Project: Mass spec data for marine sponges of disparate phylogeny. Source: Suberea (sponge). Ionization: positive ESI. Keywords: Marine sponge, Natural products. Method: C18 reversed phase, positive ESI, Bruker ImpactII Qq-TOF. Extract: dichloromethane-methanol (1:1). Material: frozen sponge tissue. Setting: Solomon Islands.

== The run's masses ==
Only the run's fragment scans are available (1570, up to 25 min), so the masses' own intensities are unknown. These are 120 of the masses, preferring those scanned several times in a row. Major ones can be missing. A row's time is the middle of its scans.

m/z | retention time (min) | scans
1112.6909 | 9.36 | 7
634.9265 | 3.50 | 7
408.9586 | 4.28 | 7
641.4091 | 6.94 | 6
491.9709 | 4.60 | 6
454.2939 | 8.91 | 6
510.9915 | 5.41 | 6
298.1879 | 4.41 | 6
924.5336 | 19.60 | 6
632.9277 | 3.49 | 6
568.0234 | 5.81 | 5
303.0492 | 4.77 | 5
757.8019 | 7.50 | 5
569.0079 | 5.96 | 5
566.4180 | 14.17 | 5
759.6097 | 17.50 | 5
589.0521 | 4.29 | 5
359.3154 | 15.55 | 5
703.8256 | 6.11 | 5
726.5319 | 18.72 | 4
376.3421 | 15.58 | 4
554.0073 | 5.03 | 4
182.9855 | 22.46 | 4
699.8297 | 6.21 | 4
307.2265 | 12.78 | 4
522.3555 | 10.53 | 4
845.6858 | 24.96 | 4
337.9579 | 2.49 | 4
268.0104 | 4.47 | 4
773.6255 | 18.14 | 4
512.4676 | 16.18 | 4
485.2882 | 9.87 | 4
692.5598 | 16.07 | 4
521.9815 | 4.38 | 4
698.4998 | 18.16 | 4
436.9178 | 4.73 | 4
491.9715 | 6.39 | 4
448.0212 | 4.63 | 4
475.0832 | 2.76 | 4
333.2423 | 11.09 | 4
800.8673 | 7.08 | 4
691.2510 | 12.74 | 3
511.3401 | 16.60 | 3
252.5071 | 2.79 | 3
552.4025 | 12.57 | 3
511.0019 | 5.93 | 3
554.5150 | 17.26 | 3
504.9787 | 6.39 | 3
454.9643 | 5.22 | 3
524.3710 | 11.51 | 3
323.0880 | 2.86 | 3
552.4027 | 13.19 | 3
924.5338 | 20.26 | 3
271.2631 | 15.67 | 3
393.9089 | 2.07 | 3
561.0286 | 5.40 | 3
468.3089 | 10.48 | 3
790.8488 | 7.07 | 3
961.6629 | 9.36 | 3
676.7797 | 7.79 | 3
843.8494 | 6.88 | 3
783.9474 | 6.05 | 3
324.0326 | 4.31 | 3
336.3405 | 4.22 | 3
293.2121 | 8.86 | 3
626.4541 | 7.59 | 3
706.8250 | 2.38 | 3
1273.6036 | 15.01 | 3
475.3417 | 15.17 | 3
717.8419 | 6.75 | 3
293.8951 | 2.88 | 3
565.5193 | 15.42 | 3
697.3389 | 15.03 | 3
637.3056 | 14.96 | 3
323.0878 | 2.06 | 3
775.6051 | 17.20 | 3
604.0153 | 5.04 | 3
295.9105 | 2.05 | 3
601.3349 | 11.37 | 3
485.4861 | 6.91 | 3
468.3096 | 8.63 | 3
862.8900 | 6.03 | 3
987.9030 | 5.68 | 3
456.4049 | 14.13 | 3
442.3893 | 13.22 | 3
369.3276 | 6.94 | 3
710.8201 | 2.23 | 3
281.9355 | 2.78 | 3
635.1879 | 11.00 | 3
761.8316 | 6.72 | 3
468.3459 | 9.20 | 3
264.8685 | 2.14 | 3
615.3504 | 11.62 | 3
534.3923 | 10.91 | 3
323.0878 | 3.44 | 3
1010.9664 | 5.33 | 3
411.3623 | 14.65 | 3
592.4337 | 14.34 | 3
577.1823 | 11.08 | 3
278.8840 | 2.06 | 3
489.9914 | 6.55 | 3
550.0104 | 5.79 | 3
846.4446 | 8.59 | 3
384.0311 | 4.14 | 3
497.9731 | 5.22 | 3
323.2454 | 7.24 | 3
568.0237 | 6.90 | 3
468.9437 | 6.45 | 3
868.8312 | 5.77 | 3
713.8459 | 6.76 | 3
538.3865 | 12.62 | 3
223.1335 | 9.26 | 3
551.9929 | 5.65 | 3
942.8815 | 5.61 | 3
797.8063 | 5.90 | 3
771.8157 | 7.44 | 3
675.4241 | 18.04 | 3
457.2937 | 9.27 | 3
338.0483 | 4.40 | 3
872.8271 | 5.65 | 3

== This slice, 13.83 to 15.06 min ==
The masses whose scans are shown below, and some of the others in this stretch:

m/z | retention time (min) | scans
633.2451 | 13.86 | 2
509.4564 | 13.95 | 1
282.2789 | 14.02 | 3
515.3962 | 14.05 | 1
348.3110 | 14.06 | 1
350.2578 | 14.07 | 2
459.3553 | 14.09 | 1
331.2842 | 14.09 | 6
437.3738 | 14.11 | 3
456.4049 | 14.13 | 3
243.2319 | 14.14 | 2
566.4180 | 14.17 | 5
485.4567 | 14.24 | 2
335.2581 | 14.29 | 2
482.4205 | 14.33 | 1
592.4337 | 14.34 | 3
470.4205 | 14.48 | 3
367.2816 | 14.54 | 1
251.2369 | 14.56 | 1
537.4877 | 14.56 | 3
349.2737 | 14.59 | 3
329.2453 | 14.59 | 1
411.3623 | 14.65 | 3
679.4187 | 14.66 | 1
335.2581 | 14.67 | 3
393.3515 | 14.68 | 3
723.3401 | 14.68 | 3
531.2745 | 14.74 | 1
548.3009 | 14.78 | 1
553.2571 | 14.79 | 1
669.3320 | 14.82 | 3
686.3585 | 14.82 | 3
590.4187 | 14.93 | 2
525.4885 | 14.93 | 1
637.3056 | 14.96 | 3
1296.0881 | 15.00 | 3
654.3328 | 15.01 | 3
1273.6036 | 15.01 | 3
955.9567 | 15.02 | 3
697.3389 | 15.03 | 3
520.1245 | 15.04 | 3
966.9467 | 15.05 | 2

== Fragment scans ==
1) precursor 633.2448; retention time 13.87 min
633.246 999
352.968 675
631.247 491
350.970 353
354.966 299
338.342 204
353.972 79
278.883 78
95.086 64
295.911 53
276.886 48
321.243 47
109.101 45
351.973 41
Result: Fragments with one fitting formula: 109.101 C8H13+, 95.086 C7H11+.

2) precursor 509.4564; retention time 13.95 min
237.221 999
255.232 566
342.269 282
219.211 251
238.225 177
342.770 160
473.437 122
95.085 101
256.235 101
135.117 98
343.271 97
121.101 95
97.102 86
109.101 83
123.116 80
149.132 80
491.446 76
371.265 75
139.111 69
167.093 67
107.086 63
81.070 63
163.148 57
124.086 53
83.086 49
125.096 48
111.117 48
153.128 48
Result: The ion is C32H61O4+.
Peak formulas, by exact mass: 81.070: C6H9+ | 83.086: C6H11+ | 95.085: C7H11+ | 97.102: C7H13+ | 107.086: C8H11+ | 109.101: C8H13+ | 111.117: C8H15+ | 121.101: C9H13+ | 123.116: C9H15+ | 125.096: C8H13O+ | 135.117: C10H15+ | 139.111: C9H15O+ | 149.132: C11H17+ | 153.128: C10H17O+ | 163.148: C12H19+ | 219.211: C16H27+ | 237.221: C16H29O+ | 255.232: C16H31O2+ | 473.437: C32H57O2+ loss of 2 H2O | 491.446: C32H59O3+ loss of H2O

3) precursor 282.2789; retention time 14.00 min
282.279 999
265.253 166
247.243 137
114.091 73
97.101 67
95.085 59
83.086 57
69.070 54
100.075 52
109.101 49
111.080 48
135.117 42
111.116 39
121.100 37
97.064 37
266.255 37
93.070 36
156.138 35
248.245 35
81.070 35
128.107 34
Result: A weak lead: FA 18:1 amide, C18H35NO, [M+H]+.
Peak formulas, by exact mass: 69.070: C5H9+ | 81.070: C6H9+ | 83.086: C6H11+ | 93.070: C7H9+ | 95.085: C7H11+ | 97.064: C6H9O+ | 97.101: C7H13+ | 100.075: C5H10NO+ | 109.101: C8H13+ | 111.080: C7H11O+ | 111.116: C8H15+ | 114.091: C6H12NO+ | 128.107: C7H14NO+ | 135.117: C10H15+ | 156.138: C9H18NO+ | 247.243: C18H31+ loss of H2O + NH3 | 265.253: C18H33O+ loss of NH3 | 282.279: C18H36NO+ precursor

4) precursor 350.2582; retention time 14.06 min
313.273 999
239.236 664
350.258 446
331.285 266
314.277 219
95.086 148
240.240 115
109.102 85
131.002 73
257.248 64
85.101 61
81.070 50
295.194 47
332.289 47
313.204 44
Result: Fragments with one fitting formula: 109.102 C8H13+, 95.086 C7H11+, 85.101 C6H13+, 81.070 C6H9+.

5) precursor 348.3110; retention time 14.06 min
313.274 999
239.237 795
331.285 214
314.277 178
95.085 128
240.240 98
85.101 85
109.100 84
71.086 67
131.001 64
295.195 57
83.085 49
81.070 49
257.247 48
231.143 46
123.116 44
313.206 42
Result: Lipid MG 16:0 (C19H38O4, [M+NH4]+), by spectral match.
Peak formulas, by exact mass: 71.086: C5H11+ | 81.070: C6H9+ | 83.085: C6H11+ | 85.101: C6H13+ | 95.085: C7H11+ | 109.100: C8H13+ | 123.116: C9H15+ | 239.237: C16H31O+ | 257.247: C16H33O2+ loss of C3H9NO2 | 313.274: C19H37O3+ loss of H2O + NH3 | 331.285: C19H39O4+ loss of NH3

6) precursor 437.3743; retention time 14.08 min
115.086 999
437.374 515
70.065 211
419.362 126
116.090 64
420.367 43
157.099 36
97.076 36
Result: Likely formula C26H48N2O3 ([M+H]+, ion C26H49N2O3+).
Peak formulas, by exact mass: 70.065: C4H8N+ | 115.086: C5H11N2O+ | 419.362: C26H47N2O2+ loss of H2O | 437.374: C26H49N2O3+ precursor

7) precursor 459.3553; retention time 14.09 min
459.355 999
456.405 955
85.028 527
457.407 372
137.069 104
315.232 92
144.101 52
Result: Comes out with scan 6, and together they fit one molecule, C26H48N2O3, as [M+H]+ there and [M+Na]+ here. That would make the ion C26H48N2NaO3+.

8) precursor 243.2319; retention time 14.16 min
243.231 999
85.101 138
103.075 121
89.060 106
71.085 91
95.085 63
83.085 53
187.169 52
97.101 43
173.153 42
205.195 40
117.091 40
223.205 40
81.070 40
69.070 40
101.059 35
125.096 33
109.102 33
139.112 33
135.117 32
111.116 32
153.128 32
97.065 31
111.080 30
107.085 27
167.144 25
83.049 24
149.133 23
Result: Formula only (level 4): C15H30O2, [M+H]+.
Peak formulas, by exact mass: 69.070: C5H9+ | 71.085: C5H11+ | 81.070: C6H9+ | 83.049: C5H7O+ | 83.085: C6H11+ | 85.101: C6H13+ | 95.085: C7H11+ | 97.065: C6H9O+ | 97.101: C7H13+ | 101.059: C5H9O2+ | 103.075: C5H11O2+ | 107.085: C8H11+ | 109.102: C8H13+ | 111.080: C7H11O+ | 111.116: C8H15+ | 117.091: C6H13O2+ | 125.096: C8H13O+ | 173.153: C10H21O2+ loss of C5H10 | 187.169: C11H23O2+ loss of C4H8 | 243.231: C15H31O2+ precursor

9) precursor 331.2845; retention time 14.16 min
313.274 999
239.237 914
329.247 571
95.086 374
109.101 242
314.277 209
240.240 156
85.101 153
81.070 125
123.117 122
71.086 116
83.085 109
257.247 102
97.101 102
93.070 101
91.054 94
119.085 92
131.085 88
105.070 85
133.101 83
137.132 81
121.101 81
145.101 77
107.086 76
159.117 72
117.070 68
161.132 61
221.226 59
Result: Appears at about the same time as scan 5, and the two masses fit one molecule, C19H38O4, as [M+NH4]+ there and [M+H]+ here. A weak lead: MG 16:0, C19H38O4, [M+H]+.
Peak formulas, by exact mass: 71.086: C5H11+ | 81.070: C6H9+ | 83.085: C6H11+ | 85.101: C6H13+ | 91.054: C7H7+ | 93.070: C7H9+ | 95.086: C7H11+ | 97.101: C7H13+ | 105.070: C8H9+ | 107.086: C8H11+ | 109.101: C8H13+ | 117.070: C9H9+ | 119.085: C9H11+ | 121.101: C9H13+ | 123.117: C9H15+ | 131.085: C10H11+ | 133.101: C10H13+ | 137.132: C10H17+ | 145.101: C11H13+ | 159.117: C12H15+ | 161.132: C12H17+ | 221.226: C16H29+ | 239.237: C16H31O+ loss of C3H8O3 | 257.247: C16H33O2+ loss of C3H6O2 | 313.274: C19H37O3+ loss of H2O

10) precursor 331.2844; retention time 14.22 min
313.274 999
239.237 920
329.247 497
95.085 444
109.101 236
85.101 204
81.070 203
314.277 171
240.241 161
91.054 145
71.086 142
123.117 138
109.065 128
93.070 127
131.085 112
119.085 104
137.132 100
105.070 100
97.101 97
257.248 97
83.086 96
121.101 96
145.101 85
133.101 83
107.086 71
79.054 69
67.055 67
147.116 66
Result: Appears at about the same time as scan 5, and the two masses fit one molecule, C19H38O4, as [M+NH4]+ there and [M+H]+ here. A weak lead: MG 16:0, C19H38O4, [M+H]+.
Peak formulas, by exact mass: 67.055: C5H7+ | 71.086: C5H11+ | 79.054: C6H7+ | 81.070: C6H9+ | 83.086: C6H11+ | 85.101: C6H13+ | 91.054: C7H7+ | 93.070: C7H9+ | 95.085: C7H11+ | 97.101: C7H13+ | 105.070: C8H9+ | 107.086: C8H11+ | 109.065: C7H9O+ | 109.101: C8H13+ | 119.085: C9H11+ | 121.101: C9H13+ | 123.117: C9H15+ | 131.085: C10H11+ | 133.101: C10H13+ | 137.132: C10H17+ | 145.101: C11H13+ | 147.116: C11H15+ | 239.237: C16H31O+ loss of C3H8O3 | 257.248: C16H33O2+ loss of C3H6O2 | 313.274: C19H37O3+ loss of H2O

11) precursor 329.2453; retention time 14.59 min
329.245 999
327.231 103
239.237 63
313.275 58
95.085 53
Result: Ion formula probably C20H34NaO2+.

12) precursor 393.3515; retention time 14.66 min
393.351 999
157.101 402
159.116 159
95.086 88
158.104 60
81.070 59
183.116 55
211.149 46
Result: Ion formula probably C29H45+. Another ion of the same compound would help confirm this.
Peak formulas, by exact mass: 81.070: C6H9+ | 95.086: C7H11+ | 157.101: C12H13+ | 159.116: C12H15+ | 183.116: C14H15+ | 211.149: C16H19+ | 393.351: C29H45+ precursor

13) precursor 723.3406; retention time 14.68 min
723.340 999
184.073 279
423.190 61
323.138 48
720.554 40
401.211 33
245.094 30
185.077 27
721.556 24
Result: Candidate ion formulas, none certain: C44H48N2NaO6+, score 0.09.

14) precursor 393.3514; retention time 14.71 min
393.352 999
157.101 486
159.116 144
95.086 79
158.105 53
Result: Ion formula probably C29H45+. Another ion of the same compound would help confirm this.
Peak formulas, by exact mass: 95.086: C7H11+ | 157.101: C12H13+ | 159.116: C12H15+ | 393.352: C29H45+ precursor

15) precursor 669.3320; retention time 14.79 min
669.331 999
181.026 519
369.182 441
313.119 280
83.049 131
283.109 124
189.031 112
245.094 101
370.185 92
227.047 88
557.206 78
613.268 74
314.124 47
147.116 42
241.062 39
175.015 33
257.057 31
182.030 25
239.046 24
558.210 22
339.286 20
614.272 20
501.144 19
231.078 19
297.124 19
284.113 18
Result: Ion formula probably C34H55O9P2+.
Peak formulas, by exact mass: 83.049: C5H7O+ | 147.116: C11H15+ | 175.015: C6H8O4P+ | 181.026: C5H10O5P+ | 189.031: C7H10O4P+ | 227.047: C10H12O4P+ | 239.046: C11H12O4P+ | 241.062: C11H14O4P+ | 245.094: C11H18O4P+ | 257.057: C11H14O5P+ | 283.109: C14H20O4P+ | 313.119: C15H22O5P+ | 369.182: C19H30O5P+ | 557.206: C26H39O9P2+ | 613.268: C30H47O9P2+ loss of C4H8 | 669.331: C34H55O9P2+ precursor

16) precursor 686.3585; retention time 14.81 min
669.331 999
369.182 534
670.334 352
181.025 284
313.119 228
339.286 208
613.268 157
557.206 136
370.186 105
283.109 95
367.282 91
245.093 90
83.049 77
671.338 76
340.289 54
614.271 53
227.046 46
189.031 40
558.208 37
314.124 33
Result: Likely formula C34H54O9P2 ([M+NH4]+, ion C34H58NO9P2+).
Peak formulas, by exact mass: 83.049: C5H7O+ | 181.025: C5H10O5P+ | 227.046: C10H12O4P+ | 245.093: C11H18O4P+ | 283.109: C14H20O4P+ | 313.119: C15H22O5P+ | 369.182: C19H30O5P+ | 557.206: C26H39O9P2+ | 613.268: C30H47O9P2+ loss of C4H11N | 669.331: C34H55O9P2+ loss of NH3

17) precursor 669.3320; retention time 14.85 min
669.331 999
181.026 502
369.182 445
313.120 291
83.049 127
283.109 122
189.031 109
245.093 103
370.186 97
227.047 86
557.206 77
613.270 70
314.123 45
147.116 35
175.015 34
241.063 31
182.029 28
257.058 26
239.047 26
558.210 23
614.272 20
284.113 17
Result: Appears at about the same time as scan 16, and together they fit one molecule, C34H54O9P2, as [M+NH4]+ there and [M+H]+ here. So this ion is probably C34H55O9P2+.
Peak formulas, by exact mass: 83.049: C5H7O+ | 147.116: C11H15+ | 175.015: C6H8O4P+ | 181.026: C5H10O5P+ | 189.031: C7H10O4P+ | 227.047: C10H12O4P+ | 239.047: C11H12O4P+ | 241.063: C11H14O4P+ | 245.093: C11H18O4P+ | 257.058: C11H14O5P+ | 283.109: C14H20O4P+ | 313.120: C15H22O5P+ | 369.182: C19H30O5P+ | 557.206: C26H39O9P2+ | 613.270: C30H47O9P2+ loss of C4H8 | 669.331: C34H55O9P2+ precursor

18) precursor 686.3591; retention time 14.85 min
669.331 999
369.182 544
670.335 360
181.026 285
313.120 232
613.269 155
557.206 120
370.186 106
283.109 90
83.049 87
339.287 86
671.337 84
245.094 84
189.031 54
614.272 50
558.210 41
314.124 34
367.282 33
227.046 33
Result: Likely formula C34H54O9P2 ([M+NH4]+, ion C34H58NO9P2+).
Peak formulas, by exact mass: 83.049: C5H7O+ | 181.026: C5H10O5P+ | 189.031: C7H10O4P+ | 245.094: C11H18O4P+ | 283.109: C14H20O4P+ | 313.120: C15H22O5P+ | 369.182: C19H30O5P+ | 557.206: C26H39O9P2+ | 613.269: C30H47O9P2+ loss of C4H11N | 669.331: C34H55O9P2+ loss of NH3

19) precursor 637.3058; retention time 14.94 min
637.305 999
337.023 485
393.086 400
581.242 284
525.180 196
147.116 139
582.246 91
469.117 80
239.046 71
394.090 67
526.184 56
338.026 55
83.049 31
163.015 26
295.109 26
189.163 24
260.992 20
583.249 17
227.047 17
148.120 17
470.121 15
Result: Ion formula probably C33H51O8P2+.
Peak formulas, by exact mass: 83.049: C5H7O+ | 147.116: C11H15+ | 163.015: C5H8O4P+ | 189.163: C14H21+ | 239.046: C11H12O4P+ | 260.992: C5H11O8P2+ | 295.109: C15H20O4P+ | 337.023: C11H15O8P2+ | 393.086: C15H23O8P2+ | 469.117: C21H27O8P2+ | 525.180: C25H35O8P2+ | 581.242: C29H43O8P2+ loss of C4H8 | 637.305: C33H51O8P2+ precursor
Structure candidates for C33H50O8P2 [M+H]+, most likely first: CC(C)(C)c1ccc(OP2(=O)OCC3(CO2)COP(=O)(Oc2ccc(C(C)(C)C)cc2C(C)(C)C)OC3)c(C(C)(C)C)c1 (0.47) | none of these (0.53)

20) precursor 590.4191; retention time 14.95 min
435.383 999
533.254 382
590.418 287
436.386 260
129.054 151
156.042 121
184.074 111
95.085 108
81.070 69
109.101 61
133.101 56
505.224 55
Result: Likely formula C31H60NO7P ([M+H]+, ion C31H61NO7P+). This scan alone may not settle the call.
Peak formulas, by exact mass: 81.070: C6H9+ | 95.085: C7H11+ | 109.101: C8H13+ | 129.054: C6H9O3+ | 133.101: C10H13+ | 156.042: C3H11NO4P+ | 435.383: C28H51O3+ | 590.418: C31H61NO7P+ precursor

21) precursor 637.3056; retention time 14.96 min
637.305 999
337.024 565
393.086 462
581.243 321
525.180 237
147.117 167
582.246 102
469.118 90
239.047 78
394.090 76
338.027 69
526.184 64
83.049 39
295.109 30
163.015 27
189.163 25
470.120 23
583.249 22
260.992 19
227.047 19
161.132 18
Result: Ion formula probably C33H51O8P2+.
Peak formulas, by exact mass: 83.049: C5H7O+ | 147.117: C11H15+ | 163.015: C5H8O4P+ | 189.163: C14H21+ | 239.047: C11H12O4P+ | 295.109: C15H20O4P+ | 337.024: C11H15O8P2+ | 393.086: C15H23O8P2+ | 469.118: C21H27O8P2+ | 525.180: C25H35O8P2+ | 581.243: C29H43O8P2+ loss of C4H8 | 637.305: C33H51O8P2+ precursor
Structure candidates for C33H50O8P2 [M+H]+, most likely first: CC(C)(C)c1ccc(OP2(=O)OCC3(CO2)COP(=O)(Oc2ccc(C(C)(C)C)cc2C(C)(C)C)OC3)c(C(C)(C)C)c1 (0.47) | none of these (0.53)

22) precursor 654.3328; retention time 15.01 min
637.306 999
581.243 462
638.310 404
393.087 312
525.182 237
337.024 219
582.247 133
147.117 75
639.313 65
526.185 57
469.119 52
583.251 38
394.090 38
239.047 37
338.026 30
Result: Ion formula probably C33H54NO8P2+. The call may need more than this one scan.
Peak formulas, by exact mass: 147.117: C11H15+ | 337.024: C11H15O8P2+ | 393.087: C15H23O8P2+ | 469.119: C21H27O8P2+ | 525.182: C25H35O8P2+ | 581.243: C29H43O8P2+ loss of C4H11N | 637.306: C33H51O8P2+ loss of NH3
Structure candidates for C33H50O8P2 [M+NH4]+, most likely first: CC(C)(C)c1ccc(OP2(=O)OCC3(CO2)COP(=O)(Oc2ccc(C(C)(C)C)cc2C(C)(C)C)OC3)c(C(C)(C)C)c1 (0.34) | none of these (0.66)

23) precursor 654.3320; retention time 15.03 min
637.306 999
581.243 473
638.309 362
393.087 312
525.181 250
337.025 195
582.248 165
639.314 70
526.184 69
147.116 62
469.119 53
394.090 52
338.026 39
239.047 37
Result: Ion formula probably C33H54NO8P2+. The call may need more than this one scan.
Peak formulas, by exact mass: 147.116: C11H15+ | 393.087: C15H23O8P2+ | 469.119: C21H27O8P2+ | 525.181: C25H35O8P2+ | 581.243: C29H43O8P2+ loss of C4H11N | 637.306: C33H51O8P2+ loss of NH3
Structure candidates for C33H50O8P2 [M+NH4]+, most likely first: CC(C)(C)c1ccc(OP2(=O)OCC3(CO2)COP(=O)(Oc2ccc(C(C)(C)C)cc2C(C)(C)C)OC3)c(C(C)(C)C)c1 (0.34) | none of these (0.66)

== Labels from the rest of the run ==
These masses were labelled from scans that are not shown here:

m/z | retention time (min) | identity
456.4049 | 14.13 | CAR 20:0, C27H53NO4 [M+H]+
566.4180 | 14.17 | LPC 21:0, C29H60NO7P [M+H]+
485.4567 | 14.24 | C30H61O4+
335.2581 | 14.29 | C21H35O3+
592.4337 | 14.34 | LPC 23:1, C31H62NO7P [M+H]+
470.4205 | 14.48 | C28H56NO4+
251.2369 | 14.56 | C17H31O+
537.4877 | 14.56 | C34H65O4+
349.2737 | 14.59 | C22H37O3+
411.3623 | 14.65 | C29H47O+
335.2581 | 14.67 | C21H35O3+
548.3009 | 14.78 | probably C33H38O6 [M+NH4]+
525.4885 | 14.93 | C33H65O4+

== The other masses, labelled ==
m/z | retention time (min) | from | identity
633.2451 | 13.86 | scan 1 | unlabelled
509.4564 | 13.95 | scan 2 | C32H61O4+
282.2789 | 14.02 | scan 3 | tentatively FA 18:1 amide, C18H35NO [M+H]+, usually a lab contaminant
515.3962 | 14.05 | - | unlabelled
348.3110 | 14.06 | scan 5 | putatively MG 16:0, C19H38O4 [M+NH4]+
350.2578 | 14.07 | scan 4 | unlabelled
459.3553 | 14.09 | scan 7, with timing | probably [M+Na]+ of the molecule that gives 437.3738 (C26H48N2O3)
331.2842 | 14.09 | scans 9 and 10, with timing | probably [M+H]+ of the molecule that gives 348.3110 (putatively MG 16:0)
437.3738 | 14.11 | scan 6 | probably C26H48N2O3 [M+H]+
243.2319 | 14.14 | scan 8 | probably C15H30O2 [M+H]+
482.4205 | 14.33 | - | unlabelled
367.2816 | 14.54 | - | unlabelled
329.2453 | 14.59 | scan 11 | tentatively C20H34NaO2+
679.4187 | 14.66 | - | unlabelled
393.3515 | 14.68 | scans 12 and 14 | tentatively C29H45+
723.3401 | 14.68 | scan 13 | unlabelled
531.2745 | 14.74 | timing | probably [M+H]+ of the molecule that gives 548.3009 (C33H38O6)
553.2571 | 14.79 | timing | probably [M+Na]+ of the molecule that gives 548.3009 (C33H38O6)
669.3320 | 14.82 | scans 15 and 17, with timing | probably [M+H]+ of the molecule that gives 686.3585 (C34H54O9P2)
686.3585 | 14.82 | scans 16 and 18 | probably C34H54O9P2 [M+NH4]+
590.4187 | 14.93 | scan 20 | probably C31H60NO7P [M+H]+
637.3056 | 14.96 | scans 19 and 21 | tentatively C33H51O8P2+
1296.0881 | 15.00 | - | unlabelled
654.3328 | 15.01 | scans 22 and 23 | tentatively C33H54NO8P2+
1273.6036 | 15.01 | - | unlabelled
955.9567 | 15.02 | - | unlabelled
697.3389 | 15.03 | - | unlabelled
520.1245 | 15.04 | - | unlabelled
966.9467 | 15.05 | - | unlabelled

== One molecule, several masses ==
- At 14.06 min, 2 masses probably come from one molecule, putatively MG 16:0 (C19H38O4): 348.3110 [M+NH4]+ and 331.2842 [M+H]+.
- At 14.11 min, 2 masses probably come from one molecule, C26H48N2O3: 437.3738 [M+H]+ and 459.3553 [M+Na]+.
- At 14.78 min, 3 masses probably come from one molecule, C33H38O6: 548.3009 [M+NH4]+, 531.2745 [M+H]+ and 553.2571 [M+Na]+.
- At 14.82 min, 2 masses probably come from one molecule, C34H54O9P2: 686.3585 [M+NH4]+ and 669.3320 [M+H]+.